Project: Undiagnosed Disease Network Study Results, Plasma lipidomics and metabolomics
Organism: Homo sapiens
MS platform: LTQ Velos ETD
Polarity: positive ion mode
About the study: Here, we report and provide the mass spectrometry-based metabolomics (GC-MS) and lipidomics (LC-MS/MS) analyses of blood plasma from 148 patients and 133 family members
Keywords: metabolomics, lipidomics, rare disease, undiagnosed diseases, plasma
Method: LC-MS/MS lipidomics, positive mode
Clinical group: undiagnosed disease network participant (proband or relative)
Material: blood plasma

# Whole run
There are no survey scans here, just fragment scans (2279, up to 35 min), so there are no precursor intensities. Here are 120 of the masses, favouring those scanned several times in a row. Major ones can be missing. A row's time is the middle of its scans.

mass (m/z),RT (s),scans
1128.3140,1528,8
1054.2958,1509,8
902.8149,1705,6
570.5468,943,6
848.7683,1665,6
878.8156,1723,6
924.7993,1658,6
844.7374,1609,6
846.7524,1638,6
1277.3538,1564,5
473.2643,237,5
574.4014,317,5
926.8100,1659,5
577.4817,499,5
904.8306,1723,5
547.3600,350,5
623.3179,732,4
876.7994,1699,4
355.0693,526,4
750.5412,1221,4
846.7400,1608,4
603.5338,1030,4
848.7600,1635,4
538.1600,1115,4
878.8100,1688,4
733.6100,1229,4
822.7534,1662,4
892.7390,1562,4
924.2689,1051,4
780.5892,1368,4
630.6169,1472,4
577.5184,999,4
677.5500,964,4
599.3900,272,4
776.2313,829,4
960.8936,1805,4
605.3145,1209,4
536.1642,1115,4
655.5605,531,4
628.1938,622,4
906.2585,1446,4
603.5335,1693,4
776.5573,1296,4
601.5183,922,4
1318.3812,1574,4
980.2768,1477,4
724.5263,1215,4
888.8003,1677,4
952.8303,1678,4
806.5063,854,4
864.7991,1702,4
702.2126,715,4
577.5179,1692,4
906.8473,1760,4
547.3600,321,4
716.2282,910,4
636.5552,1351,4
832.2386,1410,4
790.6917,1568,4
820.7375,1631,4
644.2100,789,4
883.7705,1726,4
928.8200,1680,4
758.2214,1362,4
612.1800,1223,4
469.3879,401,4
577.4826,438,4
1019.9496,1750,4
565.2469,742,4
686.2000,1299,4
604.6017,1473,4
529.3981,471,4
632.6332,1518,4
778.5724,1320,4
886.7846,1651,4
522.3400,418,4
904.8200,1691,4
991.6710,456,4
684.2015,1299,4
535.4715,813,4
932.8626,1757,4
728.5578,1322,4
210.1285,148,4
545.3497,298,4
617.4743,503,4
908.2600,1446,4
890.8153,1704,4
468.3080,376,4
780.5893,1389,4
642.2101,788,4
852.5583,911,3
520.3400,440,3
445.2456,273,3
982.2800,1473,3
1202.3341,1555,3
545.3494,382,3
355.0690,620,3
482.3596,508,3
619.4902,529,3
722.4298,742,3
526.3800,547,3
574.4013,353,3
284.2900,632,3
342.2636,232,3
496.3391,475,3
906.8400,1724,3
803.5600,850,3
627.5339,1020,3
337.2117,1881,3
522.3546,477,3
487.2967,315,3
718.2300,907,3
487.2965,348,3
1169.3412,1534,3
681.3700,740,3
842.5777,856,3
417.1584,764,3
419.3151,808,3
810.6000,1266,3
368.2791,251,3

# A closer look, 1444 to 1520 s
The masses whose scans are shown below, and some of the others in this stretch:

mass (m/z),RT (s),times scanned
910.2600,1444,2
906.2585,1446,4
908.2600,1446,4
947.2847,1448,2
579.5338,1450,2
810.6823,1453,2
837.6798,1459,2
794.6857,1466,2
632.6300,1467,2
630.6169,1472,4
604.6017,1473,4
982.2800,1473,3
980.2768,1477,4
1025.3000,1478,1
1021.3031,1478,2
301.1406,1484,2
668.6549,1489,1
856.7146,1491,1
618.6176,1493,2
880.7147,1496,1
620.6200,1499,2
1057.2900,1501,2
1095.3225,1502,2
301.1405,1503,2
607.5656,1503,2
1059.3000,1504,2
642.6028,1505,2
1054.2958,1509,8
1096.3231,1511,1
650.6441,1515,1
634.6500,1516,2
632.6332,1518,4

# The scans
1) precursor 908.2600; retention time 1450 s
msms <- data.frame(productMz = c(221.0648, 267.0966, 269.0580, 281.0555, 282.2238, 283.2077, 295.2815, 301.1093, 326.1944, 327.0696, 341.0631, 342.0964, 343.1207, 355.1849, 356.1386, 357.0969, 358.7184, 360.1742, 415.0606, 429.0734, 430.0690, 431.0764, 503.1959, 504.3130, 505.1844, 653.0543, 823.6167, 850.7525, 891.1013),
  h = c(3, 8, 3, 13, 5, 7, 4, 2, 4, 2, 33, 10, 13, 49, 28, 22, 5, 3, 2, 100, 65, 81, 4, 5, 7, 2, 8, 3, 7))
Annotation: Likely siloxane background ion. A better scan would help confirm this.

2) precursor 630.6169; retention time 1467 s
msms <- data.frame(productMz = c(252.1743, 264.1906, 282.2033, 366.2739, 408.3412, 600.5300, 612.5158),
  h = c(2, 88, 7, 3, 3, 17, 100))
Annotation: The ion is C42H80NO2+. A better scan would help confirm this. Much of the strong signal is not assigned to this ion.

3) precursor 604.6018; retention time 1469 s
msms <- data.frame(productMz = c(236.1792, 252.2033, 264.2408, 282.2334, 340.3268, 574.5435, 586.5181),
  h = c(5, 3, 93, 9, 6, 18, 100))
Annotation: The ion is C40H78NO2+. A better scan would help confirm this. Much of the strong signal is not assigned to this ion.

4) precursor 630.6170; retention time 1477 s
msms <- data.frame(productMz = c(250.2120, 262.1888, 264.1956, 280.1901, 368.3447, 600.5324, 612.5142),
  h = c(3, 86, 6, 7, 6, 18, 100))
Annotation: The ion is C42H80NO2+. A better scan would help confirm this. Much of the strong signal is not assigned to this ion.

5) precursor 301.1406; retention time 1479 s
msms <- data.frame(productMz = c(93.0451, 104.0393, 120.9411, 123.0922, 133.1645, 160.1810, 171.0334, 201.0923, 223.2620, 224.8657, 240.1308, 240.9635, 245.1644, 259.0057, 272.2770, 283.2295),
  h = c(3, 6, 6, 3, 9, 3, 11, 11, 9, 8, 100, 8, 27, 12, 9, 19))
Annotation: The ion is C16H22NaO4+. Another ion of the same compound would help confirm this. Much of the strong signal is not assigned to this ion.

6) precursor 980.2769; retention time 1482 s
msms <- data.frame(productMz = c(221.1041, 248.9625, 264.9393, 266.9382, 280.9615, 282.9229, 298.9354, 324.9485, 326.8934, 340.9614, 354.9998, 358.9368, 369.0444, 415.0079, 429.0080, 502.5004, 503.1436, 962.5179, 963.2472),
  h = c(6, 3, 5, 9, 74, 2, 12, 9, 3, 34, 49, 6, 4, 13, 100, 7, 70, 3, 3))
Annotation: Likely siloxane background ion. A better scan would help confirm this.

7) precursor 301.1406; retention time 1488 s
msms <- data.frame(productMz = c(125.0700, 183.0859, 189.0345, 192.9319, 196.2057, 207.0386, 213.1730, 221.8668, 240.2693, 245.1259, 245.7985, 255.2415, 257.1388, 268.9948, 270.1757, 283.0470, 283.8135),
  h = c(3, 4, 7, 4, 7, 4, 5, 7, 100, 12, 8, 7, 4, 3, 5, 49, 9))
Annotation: The ion is C16H22NaO4+. Another ion of the same compound would help confirm this. Much of the strong signal is not assigned to this ion.

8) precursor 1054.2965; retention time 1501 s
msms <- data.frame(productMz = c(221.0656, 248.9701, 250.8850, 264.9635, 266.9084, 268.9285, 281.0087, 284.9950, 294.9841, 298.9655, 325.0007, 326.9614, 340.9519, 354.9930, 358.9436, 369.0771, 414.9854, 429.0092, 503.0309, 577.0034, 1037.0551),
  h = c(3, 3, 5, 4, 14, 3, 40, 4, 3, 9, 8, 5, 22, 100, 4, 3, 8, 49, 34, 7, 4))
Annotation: Likely siloxane background ion. A better scan would help confirm this.

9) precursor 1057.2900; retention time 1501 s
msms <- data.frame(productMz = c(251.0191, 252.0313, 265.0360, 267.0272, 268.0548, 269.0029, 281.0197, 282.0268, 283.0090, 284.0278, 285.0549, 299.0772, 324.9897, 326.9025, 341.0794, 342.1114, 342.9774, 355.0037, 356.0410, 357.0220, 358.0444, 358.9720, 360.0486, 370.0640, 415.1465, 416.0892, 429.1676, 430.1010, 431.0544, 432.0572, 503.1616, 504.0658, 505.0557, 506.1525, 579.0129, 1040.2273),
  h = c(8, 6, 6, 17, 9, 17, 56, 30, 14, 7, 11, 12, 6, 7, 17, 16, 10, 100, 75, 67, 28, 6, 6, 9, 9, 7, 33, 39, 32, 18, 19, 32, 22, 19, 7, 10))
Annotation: Likely siloxane background ion. A better scan would help confirm this.

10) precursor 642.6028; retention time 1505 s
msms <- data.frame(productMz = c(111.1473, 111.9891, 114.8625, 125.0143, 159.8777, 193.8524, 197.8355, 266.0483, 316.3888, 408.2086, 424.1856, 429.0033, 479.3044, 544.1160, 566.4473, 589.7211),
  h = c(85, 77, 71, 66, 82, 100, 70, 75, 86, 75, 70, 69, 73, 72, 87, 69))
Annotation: Tentative composition C39H80NO5+. A better scan would help confirm this.

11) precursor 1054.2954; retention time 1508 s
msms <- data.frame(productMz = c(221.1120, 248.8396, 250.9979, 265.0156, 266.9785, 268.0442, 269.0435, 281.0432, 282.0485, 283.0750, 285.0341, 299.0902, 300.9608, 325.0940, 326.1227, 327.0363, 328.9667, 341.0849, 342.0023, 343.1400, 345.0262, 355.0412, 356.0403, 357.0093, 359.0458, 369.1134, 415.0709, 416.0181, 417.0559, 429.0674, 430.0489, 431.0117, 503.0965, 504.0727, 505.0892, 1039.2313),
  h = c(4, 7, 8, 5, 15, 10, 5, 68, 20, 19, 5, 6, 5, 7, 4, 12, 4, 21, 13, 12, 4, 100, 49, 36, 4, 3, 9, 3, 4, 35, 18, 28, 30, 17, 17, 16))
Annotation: Likely siloxane background ion. A better scan would help confirm this.

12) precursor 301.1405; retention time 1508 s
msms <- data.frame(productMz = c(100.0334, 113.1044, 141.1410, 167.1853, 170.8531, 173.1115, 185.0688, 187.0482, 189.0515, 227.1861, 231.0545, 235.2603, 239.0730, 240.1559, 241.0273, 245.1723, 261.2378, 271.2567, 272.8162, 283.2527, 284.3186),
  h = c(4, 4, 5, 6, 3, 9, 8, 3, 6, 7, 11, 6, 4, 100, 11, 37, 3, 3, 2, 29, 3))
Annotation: The ion is C16H22NaO4+. Another ion of the same compound would help confirm this. Much of the strong signal is not assigned to this ion.

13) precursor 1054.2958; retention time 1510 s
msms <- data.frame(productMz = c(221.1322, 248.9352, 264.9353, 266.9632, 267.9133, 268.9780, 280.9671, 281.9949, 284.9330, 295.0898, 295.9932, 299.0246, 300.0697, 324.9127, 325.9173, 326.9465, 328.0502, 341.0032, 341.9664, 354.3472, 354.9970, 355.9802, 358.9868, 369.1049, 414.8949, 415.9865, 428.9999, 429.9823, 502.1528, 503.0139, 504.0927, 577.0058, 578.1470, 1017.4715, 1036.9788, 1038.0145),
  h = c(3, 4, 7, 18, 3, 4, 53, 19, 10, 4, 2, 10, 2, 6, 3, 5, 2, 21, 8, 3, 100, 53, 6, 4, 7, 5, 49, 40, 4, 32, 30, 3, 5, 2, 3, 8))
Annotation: Likely siloxane background ion. A better scan would help confirm this.

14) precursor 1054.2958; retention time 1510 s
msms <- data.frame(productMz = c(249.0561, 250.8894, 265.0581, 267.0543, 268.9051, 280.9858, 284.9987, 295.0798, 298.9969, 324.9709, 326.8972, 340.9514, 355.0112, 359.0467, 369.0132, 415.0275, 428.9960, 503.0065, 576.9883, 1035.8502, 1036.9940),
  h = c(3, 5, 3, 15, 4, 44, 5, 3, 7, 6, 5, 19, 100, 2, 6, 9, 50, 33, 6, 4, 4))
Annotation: Likely siloxane background ion. A better scan would help confirm this.

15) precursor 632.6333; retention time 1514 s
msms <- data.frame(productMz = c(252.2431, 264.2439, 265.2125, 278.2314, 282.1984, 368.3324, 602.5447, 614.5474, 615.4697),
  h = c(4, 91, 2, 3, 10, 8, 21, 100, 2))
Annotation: The ion is C42H82NO2+. A better scan would help confirm this. Much of the strong signal is not assigned to this ion.

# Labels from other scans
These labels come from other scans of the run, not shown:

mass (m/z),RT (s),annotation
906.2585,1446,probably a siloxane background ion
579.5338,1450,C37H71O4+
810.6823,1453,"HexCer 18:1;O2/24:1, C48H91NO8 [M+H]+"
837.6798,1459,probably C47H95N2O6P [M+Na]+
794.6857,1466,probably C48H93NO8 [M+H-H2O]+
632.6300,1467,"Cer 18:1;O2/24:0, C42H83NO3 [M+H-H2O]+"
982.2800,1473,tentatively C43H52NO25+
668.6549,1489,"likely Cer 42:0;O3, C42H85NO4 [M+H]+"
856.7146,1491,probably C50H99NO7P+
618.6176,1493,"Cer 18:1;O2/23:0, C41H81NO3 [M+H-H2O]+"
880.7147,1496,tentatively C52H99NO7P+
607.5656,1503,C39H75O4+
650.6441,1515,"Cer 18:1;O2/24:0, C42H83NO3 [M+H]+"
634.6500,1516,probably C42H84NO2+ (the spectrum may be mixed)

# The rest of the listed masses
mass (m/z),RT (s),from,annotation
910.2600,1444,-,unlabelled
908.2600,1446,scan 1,probably a siloxane background ion
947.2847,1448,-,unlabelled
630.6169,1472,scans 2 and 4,probably C42H80NO2+ (the spectrum may be mixed)
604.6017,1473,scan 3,probably C40H78NO2+ (the spectrum may be mixed)
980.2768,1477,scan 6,probably a siloxane background ion
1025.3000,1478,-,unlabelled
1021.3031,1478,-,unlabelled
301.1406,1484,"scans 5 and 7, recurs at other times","probably C16H22NaO4+ (the spectrum may be mixed) (perhaps background, or a peak's tail)"
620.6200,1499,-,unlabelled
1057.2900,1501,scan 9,probably a siloxane background ion
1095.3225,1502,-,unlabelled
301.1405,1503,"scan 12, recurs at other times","probably C16H22NaO4+ (the spectrum may be mixed) (perhaps background, or a peak's tail)"
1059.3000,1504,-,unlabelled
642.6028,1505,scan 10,tentatively C39H80NO5+
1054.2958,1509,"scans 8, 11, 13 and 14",probably a siloxane background ion
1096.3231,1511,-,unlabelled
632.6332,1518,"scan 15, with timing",probably [M+H-H2O]+ of the molecule that gives 650.6441 (Cer 18:1;O2/24:0)

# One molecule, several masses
- At 1515 s, 2 masses probably come from one molecule, Cer 18:1;O2/24:0 (C42H83NO3): 650.6441 [M+H]+ and 632.6332 [M+H-H2O]+.